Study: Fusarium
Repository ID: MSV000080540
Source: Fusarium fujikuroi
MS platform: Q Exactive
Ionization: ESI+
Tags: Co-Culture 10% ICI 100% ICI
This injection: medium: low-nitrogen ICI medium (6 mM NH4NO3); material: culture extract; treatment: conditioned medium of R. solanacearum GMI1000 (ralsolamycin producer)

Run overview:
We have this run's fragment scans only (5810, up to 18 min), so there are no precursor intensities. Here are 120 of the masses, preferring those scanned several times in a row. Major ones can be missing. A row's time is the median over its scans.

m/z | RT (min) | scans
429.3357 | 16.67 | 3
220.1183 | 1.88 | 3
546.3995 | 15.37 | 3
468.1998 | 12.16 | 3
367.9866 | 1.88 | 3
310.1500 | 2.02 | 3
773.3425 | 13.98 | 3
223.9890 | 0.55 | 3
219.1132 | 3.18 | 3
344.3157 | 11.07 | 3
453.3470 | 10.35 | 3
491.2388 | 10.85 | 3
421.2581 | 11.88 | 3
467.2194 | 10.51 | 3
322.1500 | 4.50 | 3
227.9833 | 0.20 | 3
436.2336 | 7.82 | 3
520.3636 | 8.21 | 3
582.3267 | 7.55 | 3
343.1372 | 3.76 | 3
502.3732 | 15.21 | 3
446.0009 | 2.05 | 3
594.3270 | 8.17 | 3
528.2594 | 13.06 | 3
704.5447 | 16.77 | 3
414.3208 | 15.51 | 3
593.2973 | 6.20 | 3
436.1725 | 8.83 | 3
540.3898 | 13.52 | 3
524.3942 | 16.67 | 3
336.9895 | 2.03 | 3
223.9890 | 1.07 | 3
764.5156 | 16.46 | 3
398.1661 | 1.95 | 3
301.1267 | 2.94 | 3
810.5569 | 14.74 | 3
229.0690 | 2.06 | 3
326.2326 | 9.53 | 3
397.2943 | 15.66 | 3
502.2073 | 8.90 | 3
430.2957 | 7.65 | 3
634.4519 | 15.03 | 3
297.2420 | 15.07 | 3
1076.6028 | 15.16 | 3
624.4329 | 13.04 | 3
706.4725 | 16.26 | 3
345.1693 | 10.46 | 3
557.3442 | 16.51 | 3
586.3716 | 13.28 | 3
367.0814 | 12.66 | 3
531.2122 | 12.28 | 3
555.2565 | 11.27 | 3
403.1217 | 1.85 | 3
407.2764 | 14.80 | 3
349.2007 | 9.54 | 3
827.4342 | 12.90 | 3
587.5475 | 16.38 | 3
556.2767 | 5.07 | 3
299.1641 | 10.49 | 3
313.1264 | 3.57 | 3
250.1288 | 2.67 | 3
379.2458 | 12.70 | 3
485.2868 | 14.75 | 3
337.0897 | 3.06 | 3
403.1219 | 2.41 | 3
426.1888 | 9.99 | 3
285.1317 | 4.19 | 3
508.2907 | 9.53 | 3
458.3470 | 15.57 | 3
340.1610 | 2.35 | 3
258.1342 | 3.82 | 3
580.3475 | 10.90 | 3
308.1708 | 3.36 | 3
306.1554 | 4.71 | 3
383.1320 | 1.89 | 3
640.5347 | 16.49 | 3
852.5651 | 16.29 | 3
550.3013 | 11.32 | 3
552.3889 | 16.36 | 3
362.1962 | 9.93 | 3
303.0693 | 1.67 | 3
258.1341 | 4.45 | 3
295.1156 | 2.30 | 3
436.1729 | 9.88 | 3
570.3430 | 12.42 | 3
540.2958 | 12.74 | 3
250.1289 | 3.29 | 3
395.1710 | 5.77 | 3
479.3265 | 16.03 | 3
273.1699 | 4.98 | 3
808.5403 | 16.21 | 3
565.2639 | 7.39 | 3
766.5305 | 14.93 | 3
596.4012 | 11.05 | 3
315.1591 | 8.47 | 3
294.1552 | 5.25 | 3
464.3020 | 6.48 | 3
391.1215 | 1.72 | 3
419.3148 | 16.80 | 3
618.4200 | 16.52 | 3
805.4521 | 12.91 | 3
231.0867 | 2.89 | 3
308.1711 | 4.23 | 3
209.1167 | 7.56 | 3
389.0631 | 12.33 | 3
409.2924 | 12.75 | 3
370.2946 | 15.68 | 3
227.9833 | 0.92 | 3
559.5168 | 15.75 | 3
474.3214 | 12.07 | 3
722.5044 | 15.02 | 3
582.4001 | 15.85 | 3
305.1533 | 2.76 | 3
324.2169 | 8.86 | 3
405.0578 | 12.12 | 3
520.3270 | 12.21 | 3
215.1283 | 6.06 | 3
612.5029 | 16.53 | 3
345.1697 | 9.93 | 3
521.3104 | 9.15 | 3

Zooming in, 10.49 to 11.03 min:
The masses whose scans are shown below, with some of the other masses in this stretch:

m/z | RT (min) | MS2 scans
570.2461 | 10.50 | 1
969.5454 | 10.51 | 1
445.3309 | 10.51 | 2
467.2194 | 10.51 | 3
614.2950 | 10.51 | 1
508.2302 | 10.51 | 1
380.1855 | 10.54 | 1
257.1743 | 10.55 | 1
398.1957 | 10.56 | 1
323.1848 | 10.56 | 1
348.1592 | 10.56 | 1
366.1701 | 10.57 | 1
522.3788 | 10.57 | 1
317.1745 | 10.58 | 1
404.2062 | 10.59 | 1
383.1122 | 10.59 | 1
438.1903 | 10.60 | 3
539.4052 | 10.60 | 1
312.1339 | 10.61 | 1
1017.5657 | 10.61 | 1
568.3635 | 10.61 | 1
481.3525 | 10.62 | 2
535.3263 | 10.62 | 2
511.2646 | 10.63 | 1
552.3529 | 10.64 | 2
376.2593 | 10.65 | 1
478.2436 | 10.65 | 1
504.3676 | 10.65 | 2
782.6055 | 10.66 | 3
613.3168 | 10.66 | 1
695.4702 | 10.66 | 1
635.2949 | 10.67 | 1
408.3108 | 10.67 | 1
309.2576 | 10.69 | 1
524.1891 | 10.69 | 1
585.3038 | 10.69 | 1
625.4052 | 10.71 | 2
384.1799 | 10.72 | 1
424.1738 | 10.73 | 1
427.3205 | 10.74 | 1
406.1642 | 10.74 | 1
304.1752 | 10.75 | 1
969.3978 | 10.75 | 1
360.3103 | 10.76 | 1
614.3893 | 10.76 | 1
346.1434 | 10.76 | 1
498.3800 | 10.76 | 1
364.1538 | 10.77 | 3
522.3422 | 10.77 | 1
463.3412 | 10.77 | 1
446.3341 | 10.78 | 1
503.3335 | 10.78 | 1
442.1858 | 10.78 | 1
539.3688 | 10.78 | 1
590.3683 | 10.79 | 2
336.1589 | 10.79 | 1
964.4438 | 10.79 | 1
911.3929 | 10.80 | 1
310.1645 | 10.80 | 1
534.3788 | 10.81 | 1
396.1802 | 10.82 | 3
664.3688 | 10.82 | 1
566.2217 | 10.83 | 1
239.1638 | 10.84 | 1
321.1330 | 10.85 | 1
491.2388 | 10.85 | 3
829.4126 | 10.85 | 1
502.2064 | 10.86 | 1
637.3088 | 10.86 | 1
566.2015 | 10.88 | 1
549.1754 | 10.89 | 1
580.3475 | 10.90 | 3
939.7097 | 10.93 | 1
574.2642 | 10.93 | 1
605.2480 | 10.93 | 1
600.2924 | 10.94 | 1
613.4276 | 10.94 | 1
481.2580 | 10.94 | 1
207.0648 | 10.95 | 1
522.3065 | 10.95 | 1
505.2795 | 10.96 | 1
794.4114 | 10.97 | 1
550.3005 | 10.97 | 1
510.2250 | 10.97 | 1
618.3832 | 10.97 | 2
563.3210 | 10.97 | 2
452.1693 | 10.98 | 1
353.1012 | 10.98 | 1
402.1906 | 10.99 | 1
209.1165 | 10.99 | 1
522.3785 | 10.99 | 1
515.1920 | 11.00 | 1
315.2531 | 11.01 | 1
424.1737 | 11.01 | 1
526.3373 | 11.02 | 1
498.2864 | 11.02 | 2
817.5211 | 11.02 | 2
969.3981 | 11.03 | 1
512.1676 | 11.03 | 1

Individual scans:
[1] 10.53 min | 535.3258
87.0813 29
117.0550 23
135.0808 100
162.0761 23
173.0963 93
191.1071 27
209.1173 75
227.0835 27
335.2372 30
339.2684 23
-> C30H47O8+; most likely C30H46O8 as [M+H]+. No structure assigned. Class: Benzene and substituted derivatives.

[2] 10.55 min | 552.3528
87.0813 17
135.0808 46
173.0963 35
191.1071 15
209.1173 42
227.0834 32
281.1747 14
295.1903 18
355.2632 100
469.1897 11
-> Comes out with scan 1, and the two masses fit one molecule, C30H46O8, as [M+H]+ there and [M+NH4]+ here. That would make the ion C30H50NO8+.

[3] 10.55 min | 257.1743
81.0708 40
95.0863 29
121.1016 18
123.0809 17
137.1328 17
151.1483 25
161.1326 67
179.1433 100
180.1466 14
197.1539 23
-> C14H25O4+; most likely C14H24O4 as [M+H]+. No structure assigned.

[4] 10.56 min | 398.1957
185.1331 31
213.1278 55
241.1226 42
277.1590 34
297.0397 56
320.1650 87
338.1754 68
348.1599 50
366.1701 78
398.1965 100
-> Fragments: 366.1701 C22H24NO4+, 338.1754 C21H24NO3+, 320.1650 C21H22NO2+. Ion formula C23H28NO5+; adduct and structure open.

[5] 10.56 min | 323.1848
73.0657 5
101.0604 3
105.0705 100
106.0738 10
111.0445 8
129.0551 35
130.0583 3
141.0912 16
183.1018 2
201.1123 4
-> Fragments: 201.1123 C10H17O4+, 141.0912 C8H13O2+, 129.0551 C6H9O3+, 111.0445 C6H7O2+, 105.0705 C8H9+, 73.0657 C4H9O+. C18H27O5+; most likely C18H26O5 as [M+H]+. No structure assigned.

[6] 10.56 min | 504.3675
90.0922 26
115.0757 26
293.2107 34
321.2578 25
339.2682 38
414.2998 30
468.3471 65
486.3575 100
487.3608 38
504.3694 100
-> Ion formula C30H50NO5+; adduct and structure open. Class: Steroids and steroid derivatives.

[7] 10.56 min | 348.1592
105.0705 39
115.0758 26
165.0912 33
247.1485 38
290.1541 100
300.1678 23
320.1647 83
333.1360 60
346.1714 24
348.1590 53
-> Ion formula probably C22H22NO3+. Another ion of the same compound would help confirm this.

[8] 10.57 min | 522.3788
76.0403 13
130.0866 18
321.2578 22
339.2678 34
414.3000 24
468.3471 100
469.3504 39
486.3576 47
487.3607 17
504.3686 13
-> C30H52NO6+; most likely C30H51NO6 as [M+H]+. No structure assigned. Class: Steroids and steroid derivatives.

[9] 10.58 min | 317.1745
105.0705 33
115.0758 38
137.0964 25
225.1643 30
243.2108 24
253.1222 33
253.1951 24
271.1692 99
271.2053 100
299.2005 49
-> Fragments: 271.1692 C18H23O2+, 115.0758 C6H11O2+, 105.0705 C8H9+. C19H25O4+; most likely C19H24O4 as [M+H]+. No structure assigned.

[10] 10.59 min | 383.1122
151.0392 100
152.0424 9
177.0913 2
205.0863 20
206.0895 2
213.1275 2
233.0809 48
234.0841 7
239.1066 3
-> C21H19O7+; most likely C21H18O7 as [M+H]+. No structure assigned.
Structure candidates, most likely first: mitorubrin, CC=CC1=CC2=CC(=O)C(C)(OC(=O)c3c(C)cc(O)cc3O)C(=O)C2=CO1 as [M+H]+: 0.32; Talaraculone F, Cc1cc(O)cc(O)c1C(=O)OC1C2=COC(C=CCO)=CC2=CC(=O)C1(C)O as [M+H-H2O]+: 0.06; Purpurquinone C, CC=CC1=CC2=CC(=O)C(C)(OC(=O)c3c(C)cc(O)cc3O)C(=O)C2(O)CO1 as [M+H-H2O]+: 0.05; something else: 0.57

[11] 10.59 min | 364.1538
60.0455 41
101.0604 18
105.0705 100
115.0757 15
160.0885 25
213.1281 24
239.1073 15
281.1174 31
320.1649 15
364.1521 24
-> Ion formula probably C22H22NO4+.

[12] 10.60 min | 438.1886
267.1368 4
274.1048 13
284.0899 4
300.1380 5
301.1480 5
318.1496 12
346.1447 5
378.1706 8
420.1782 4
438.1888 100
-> C23H29NNaO6+; most likely C23H29NO6 as [M+Na]+. No structure assigned.
Structure candidates for C23H29NO6 [M+Na]+, most likely first: CC=C(C=C(C)C=C(C)C=CC=C(C)C(=O)C1C(=O)NC2(O)CCOC12)C(=O)OC: 0.36; something else: 0.64

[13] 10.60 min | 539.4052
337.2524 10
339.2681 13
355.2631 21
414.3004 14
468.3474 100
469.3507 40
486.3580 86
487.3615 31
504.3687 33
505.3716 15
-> Comes out with scan 8, and together they fit one molecule, C30H51NO6, as [M+H]+ there and [M+NH4]+ here. That would make the ion C30H55N2O6+.

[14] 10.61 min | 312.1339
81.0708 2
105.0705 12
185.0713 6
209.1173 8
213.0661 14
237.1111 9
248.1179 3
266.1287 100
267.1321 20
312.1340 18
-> C17H18N3O3+; most likely C17H17N3O3 as [M+H]+. No structure assigned.
Structure candidates for C17H17N3O3 [M+H]+, most likely first: CC(C)C(NC(=O)c1cc2c(cn1)[nH]c1ccccc12)C(=O)O: 0.31; CC(C)C(NC(=O)c1nccc2c1[nH]c1ccccc12)C(=O)O (in silico): 0.09; something else: 0.60

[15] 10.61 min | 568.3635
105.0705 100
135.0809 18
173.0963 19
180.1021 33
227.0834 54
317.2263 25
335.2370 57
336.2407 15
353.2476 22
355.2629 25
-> Fragments with one fitting formula: 105.0705 C8H9+.

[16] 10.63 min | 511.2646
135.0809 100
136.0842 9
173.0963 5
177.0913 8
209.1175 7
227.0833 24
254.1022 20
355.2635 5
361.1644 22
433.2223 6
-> Formula candidates: C25H39N2O9+ 0.24.

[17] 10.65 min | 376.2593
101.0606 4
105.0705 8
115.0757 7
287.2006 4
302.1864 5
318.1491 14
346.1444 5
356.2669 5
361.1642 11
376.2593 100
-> C21H34N3O3+; most likely C21H33N3O3 as [M+H]+. No structure assigned. A better scan would help confirm this.
Structure candidates for C21H33N3O3 [M+H]+, most likely first: CC(C)(C)C(=O)Nc1cc(NC(=O)C(C)(C)C)cc(NC(=O)C(C)(C)C)c1: 0.14; something else: 0.86

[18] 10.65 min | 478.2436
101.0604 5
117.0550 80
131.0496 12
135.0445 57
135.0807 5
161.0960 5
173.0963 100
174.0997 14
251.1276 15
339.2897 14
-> [M+NH4]+ of C25H32O8; a weak lead is CC(=O)OCC(O)COc1ccc(C(C)(C)c2ccc(OCC(O)COC(C)=O)cc2)cc1 or something close to it. Class: Benzene and substituted derivatives.
Structure candidates for C25H32O8 [M+NH4]+, most likely first: CC(=O)OCC(O)COc1ccc(C(C)(C)c2ccc(OCC(O)COC(C)=O)cc2)cc1: 0.26; CC(=O)OCC(O)COc1ccc(C(C)(C)c2ccc(OCC(CO)OC(C)=O)cc2)cc1: 0.09; something else: 0.65

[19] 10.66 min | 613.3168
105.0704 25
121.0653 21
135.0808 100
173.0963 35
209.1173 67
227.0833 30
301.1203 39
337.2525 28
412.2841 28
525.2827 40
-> Formula candidates: C26H49N2O14+ 0.13. Fragments with one fitting formula: 105.0704 C8H9+.

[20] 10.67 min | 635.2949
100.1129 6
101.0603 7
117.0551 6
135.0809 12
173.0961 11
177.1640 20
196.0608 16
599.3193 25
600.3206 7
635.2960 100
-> Neutral losses: HCl to 599.3193. Fragments with one fitting formula: 117.0551 C5H9O3+, 101.0603 C5H9O2+, 100.1129 C6H14N+.

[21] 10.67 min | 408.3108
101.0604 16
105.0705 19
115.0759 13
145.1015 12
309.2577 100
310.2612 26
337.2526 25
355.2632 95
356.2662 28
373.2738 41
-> Fragment formulas: 373.2738 C24H37O3+, 355.2632 C24H35O2+, 309.2577 C23H33+. [M+NH4]+ of C24H38O4; best candidate, uncertain: 12-Ketolithocholic acid, CC(CCC(=O)O)C1CCC2C3CCC4CC(O)CCC4(C)C3CC(=O)C12C. Class: Steroids and steroid derivatives.
Structure candidates for C24H38O4 [M+NH4]+, most likely first: 12-Ketolithocholic acid, CC(CCC(=O)O)C1CCC2C3CCC4CC(O)CCC4(C)C3CC(=O)C12C: 0.55; 7beta-Hydroxy-12-oxo-5beta-cholan-24-oic Acid, CC(CCC(=O)O)C1CCC2C3C(O)CC4CCCCC4(C)C3CC(=O)C12C: 0.07; 3a,7k-chenodeoxy-cholic-acid, CC(CCC(=O)O)C1CCC2C3C(=O)CC4CC(O)CCC4(C)C3CCC12C: 0.06; something else: 0.32

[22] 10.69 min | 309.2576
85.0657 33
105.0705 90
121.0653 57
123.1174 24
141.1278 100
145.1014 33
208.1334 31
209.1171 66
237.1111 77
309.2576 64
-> Fragments with one fitting formula: 145.1014 C11H13+, 123.1174 C9H15+, 105.0705 C8H9+, 85.0657 C5H9O+.

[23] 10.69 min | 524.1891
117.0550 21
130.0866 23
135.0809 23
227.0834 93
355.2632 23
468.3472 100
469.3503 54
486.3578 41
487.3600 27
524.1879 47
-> Ion formula probably C26H31NNaO9+. Another ion of the same compound would help confirm this. Some main peaks are unassigned, so the spectrum may be mixed.

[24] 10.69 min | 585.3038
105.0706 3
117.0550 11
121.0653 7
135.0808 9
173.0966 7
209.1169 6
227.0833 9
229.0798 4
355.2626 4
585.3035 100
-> Fragments with one fitting formula: 117.0550 C5H9O3+, 105.0706 C8H9+.

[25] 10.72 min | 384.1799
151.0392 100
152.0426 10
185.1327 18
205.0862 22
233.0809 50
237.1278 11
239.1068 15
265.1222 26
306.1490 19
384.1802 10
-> Ion formula C22H26NO5+; adduct and structure open. May be an in-source fragment.

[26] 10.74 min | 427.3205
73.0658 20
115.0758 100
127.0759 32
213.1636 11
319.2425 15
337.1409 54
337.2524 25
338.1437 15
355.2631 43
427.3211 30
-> Ion formula C28H43O3+; adduct and structure open. Class: Steroids and steroid derivatives. A better scan would help confirm this.

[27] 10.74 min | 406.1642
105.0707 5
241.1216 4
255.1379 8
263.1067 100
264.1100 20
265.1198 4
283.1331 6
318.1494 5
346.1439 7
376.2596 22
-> Formula candidates: C16H28N3O7S+ 0.14.

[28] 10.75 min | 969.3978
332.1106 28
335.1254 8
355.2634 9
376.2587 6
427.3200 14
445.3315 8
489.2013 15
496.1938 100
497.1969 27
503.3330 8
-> Ion formula probably C50H62N2NaO16+.

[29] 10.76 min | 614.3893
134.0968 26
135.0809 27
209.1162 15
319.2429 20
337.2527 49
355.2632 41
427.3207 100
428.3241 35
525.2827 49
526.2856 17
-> Fragments with one fitting formula: 134.0968 C9H12N+.

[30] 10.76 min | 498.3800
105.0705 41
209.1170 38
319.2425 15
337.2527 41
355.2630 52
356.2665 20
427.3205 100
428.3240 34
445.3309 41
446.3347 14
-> Fragment formulas: 445.3309 C28H45O4+, 427.3205 C28H43O3+, 105.0705 C8H9+. Likely CCC(O)COC(=O)CCC(C)C1CCC2C3C(O)CC4CC(O)CCC4(C)C3CC(O)C12C or a close isomer (C28H48O6, [M+NH4]+). Class: Steroids and steroid derivatives.
Structure candidates for C28H48O6 [M+NH4]+, most likely first: CCC(O)COC(=O)CCC(C)C1CCC2C3C(O)CC4CC(O)CCC4(C)C3CC(O)C12C: 0.10; CC(O)C(C)OC(=O)CCC(C)C1CCC2C3C(O)CC4CC(O)CCC4(C)C3CC(O)C12C: 0.07; CCC(CO)OC(=O)CCC(C)C1CCC2C3C(O)CC4CC(O)CCC4(C)C3CC(O)C12C: 0.05; something else: 0.78

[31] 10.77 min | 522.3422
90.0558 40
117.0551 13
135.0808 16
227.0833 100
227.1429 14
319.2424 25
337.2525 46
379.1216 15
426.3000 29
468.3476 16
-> C29H48NO7+; most likely C29H47NO7 as [M+H]+. No structure assigned.

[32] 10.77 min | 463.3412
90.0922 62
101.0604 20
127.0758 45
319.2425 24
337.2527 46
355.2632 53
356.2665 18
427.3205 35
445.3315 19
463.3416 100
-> Comes out with scan 30, and together they fit one molecule, C28H48O6, as [M+NH4]+ there and [M+H-H2O]+ here. From this scan alone: Neutral losses: H2O to 445.3315, 2 H2O to 427.3205. Fragments with one fitting formula: 127.0758 C7H11O2+, 101.0604 C5H9O2+, 90.0922 C4H12NO+.

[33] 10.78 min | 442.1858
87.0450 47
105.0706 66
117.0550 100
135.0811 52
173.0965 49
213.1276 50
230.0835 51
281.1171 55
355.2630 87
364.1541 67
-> Ion formula C24H28NO7+; adduct and structure open.

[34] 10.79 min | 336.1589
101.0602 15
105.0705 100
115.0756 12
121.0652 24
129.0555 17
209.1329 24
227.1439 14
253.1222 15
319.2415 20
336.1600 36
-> Ion formula C21H22NO3+; adduct and structure open.

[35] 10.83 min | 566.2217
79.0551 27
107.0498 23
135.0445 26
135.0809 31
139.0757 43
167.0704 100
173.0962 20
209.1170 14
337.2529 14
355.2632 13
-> C27H36NO12+; most likely C27H32O12 as [M+NH4]+. No structure assigned.

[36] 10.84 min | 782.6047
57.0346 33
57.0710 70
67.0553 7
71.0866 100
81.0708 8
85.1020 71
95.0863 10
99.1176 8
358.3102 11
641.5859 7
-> Probably PE O-40:4, C45H84NO7P, as [M+H]+.

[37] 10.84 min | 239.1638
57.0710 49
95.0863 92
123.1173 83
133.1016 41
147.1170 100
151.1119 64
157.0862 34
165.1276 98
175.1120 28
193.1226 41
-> Ion formula C14H23O3+; adduct and structure open.

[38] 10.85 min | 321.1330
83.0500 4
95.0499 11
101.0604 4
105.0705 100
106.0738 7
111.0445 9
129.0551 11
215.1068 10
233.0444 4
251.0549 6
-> Assigned ions: 251.0549 C12H11O6+, 215.1068 C14H15O2+, 129.0551 C6H9O3+, 111.0445 C6H7O2+, 105.0705 C8H9+, 95.0499 C6H7O+. C17H21O6+; most likely C17H20O6 as [M+H]+. No structure assigned.

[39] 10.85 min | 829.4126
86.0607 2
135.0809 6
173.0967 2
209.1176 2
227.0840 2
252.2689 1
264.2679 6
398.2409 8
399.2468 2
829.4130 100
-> Fragments with one fitting formula: 86.0607 C4H8NO+.

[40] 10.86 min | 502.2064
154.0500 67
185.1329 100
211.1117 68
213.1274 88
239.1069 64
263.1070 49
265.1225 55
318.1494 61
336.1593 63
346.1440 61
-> Assigned ions: 213.1274 C15H17O+, 211.1117 C15H15O+, 185.1329 C14H17+. C26H32NO9+; most likely C26H31NO9 as [M+H]+. No structure assigned.

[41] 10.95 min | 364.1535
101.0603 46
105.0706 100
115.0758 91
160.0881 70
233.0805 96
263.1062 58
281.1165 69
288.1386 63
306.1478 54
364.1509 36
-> Ion formula C22H22NO4+; adduct and structure open. A better scan would help confirm this.

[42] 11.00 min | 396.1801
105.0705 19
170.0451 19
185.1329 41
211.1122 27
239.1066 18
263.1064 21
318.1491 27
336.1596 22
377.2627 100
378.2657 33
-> Ion formula probably C23H26NO5+.

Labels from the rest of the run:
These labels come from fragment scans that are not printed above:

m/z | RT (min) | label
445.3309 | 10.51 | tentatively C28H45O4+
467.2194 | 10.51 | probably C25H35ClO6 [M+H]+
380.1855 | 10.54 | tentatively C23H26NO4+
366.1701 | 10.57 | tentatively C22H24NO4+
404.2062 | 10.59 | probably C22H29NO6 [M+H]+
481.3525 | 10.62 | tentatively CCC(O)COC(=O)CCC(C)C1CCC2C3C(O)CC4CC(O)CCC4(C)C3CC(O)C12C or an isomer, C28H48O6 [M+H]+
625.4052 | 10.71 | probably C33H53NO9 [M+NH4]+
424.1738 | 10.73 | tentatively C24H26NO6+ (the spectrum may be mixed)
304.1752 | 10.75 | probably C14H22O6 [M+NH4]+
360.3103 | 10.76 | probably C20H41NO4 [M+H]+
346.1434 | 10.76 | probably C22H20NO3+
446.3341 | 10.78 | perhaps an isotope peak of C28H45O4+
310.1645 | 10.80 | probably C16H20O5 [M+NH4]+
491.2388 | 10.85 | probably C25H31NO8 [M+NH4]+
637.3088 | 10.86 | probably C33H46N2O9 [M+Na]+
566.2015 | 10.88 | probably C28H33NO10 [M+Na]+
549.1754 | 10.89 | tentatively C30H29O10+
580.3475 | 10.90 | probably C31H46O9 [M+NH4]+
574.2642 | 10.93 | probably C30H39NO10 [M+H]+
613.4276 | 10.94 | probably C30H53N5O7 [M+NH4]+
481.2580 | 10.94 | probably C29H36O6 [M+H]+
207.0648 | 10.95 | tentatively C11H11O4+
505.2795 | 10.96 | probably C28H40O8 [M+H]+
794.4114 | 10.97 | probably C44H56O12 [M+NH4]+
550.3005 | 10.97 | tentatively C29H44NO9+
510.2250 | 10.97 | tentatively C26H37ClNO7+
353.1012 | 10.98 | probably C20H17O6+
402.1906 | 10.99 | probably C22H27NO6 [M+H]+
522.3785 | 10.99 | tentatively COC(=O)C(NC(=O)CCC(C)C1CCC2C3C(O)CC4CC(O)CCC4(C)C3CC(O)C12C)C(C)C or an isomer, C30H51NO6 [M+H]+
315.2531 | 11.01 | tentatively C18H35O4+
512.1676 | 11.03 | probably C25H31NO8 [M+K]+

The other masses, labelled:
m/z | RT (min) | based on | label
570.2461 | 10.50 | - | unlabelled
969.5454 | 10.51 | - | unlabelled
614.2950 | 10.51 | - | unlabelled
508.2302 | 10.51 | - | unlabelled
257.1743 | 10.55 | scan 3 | probably C14H24O4 [M+H]+
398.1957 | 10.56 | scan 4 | C23H28NO5+
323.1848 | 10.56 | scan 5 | probably C18H26O5 [M+H]+
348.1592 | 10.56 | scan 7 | tentatively C22H22NO3+
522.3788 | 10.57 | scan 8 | probably C30H51NO6 [M+H]+
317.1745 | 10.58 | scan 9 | probably C19H24O4 [M+H]+
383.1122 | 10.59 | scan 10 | probably C21H18O7 [M+H]+
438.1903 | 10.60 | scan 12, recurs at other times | probably C23H29NO6 [M+Na]+ (perhaps background, or a peak's tail)
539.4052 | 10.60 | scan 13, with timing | probably [M+NH4]+ of the molecule that gives 522.3788 (C30H51NO6)
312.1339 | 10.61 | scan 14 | probably C17H17N3O3 [M+H]+
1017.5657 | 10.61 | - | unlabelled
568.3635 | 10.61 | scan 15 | unlabelled
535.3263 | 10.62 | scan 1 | probably C30H46O8 [M+H]+
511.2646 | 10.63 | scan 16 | unlabelled
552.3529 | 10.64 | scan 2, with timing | probably [M+NH4]+ of the molecule that gives 535.3263 (C30H46O8)
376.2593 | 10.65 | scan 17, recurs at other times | probably C21H33N3O3 [M+H]+ (perhaps background, or a peak's tail)
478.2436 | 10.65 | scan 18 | tentatively CC(=O)OCC(O)COc1ccc(C(C)(C)c2ccc(OCC(O)COC(C)=O)cc2)cc1 or an isomer, C25H32O8 [M+NH4]+, usually a lab contaminant
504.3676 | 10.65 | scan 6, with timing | probably [M+H-H2O]+ of the molecule that gives 522.3788 (C30H51NO6)
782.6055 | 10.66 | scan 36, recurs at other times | likely PE O-40:4, C45H84NO7P [M+H]+ (perhaps background, or a peak's tail)
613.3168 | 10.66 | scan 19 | unlabelled
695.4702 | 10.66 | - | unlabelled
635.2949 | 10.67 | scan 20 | unlabelled
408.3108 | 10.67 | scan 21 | tentatively 12-Ketolithocholic acid, C24H38O4 [M+NH4]+
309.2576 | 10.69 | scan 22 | unlabelled
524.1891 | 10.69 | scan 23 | tentatively C26H31NNaO9+ (the spectrum may be mixed)
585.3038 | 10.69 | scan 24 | unlabelled
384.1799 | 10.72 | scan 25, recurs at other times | C22H26NO5+ (perhaps background, or a peak's tail)
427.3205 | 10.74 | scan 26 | probably C28H43O3+
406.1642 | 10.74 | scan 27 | unlabelled
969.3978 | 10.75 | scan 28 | tentatively C50H62N2NaO16+
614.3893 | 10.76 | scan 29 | unlabelled
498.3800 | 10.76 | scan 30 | likely CCC(O)COC(=O)CCC(C)C1CCC2C3C(O)CC4CC(O)CCC4(C)C3CC(O)C12C or an isomer, C28H48O6 [M+NH4]+
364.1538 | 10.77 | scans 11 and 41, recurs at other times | tentatively C22H22NO4+ (perhaps background, or a peak's tail)
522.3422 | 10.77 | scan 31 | probably C29H47NO7 [M+H]+
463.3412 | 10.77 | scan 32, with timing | probably [M+H-H2O]+ of the molecule that gives 498.3800 (C28H48O6)
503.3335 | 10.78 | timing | probably [M+Na]+ of the molecule that gives 498.3800 (C28H48O6)
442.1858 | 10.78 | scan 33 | C24H28NO7+
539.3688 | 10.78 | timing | probably [M+NH4]+ of the molecule that gives 522.3422 (C29H47NO7)
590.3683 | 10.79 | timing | probably [M+H-H2O]+ of the molecule that gives 625.4052 (C33H53NO9)
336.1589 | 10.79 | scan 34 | C21H22NO3+
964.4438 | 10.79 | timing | probably [2M+NH4]+ of the molecule that gives 491.2388 (C25H31NO8)
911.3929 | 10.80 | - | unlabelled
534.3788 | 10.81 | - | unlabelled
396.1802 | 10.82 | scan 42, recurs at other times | tentatively C23H26NO5+ (perhaps background, or a peak's tail)
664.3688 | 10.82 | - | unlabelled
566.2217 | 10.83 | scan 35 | probably C27H32O12 [M+NH4]+
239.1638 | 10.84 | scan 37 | C14H23O3+
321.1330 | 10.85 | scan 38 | probably C17H20O6 [M+H]+
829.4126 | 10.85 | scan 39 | unlabelled
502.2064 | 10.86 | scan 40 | probably C26H31NO9 [M+H]+
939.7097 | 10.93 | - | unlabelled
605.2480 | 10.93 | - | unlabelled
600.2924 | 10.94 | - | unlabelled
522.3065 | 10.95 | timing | probably [M+NH4]+ of the molecule that gives 505.2795 (C28H40O8)
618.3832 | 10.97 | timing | probably [M+Na]+ of the molecule that gives 613.4276 (C30H53N5O7)
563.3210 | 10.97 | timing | probably [M+H]+ of the molecule that gives 580.3475 (C31H46O9)
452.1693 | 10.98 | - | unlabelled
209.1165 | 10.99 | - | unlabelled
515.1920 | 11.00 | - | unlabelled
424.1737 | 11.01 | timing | probably [M+Na]+ of the molecule that gives 402.1906 (C22H27NO6)
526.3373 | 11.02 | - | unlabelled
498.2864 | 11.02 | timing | probably [M+NH4]+ of the molecule that gives 481.2580 (C29H36O6)
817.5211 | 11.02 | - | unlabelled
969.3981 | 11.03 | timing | probably [2M+Na]+ of the molecule that gives 512.1676 (C25H31NO8)

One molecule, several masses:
- At 10.57 min, 3 masses probably come from one molecule, C30H51NO6: 522.3788 [M+H]+, 539.4052 [M+NH4]+ and 504.3676 [M+H-H2O]+.
- At 10.62 min, 2 masses probably come from one molecule, C30H46O8: 535.3263 [M+H]+ and 552.3529 [M+NH4]+.
- At 10.71 min, 2 masses probably come from one molecule, C33H53NO9: 625.4052 [M+NH4]+ and 590.3683 [M+H-H2O]+.
- At 10.76 min, 3 masses probably come from one molecule, likely CCC(O)COC(=O)CCC(C)C1CCC2C3C(O)CC4CC(O)CCC4(C)C3CC(O)C12C or an isomer (C28H48O6): 498.3800 [M+NH4]+, 503.3335 [M+Na]+ and 463.3412 [M+H-H2O]+.
- At 10.77 min, 2 masses probably come from one molecule, C29H47NO7: 522.3422 [M+H]+ and 539.3688 [M+NH4]+.
- At 10.85 min, 2 masses probably come from one molecule, C25H31NO8: 491.2388 [M+NH4]+ and 964.4438 [2M+NH4]+.
- At 10.90 min, 2 masses probably come from one molecule, C31H46O9: 580.3475 [M+NH4]+ and 563.3210 [M+H]+.
- At 10.94 min, 2 masses probably come from one molecule, C30H53N5O7: 613.4276 [M+NH4]+ and 618.3832 [M+Na]+.
- At 10.94 min, 2 masses probably come from one molecule, C29H36O6: 481.2580 [M+H]+ and 498.2864 [M+NH4]+.
- At 10.96 min, 2 masses probably come from one molecule, C28H40O8: 505.2795 [M+H]+ and 522.3065 [M+NH4]+.
- At 10.99 min, 2 masses probably come from one molecule, C22H27NO6: 402.1906 [M+H]+ and 424.1737 [M+Na]+.
- At 11.03 min, 2 masses probably come from one molecule, C25H31NO8: 512.1676 [M+K]+ and 969.3981 [2M+Na]+.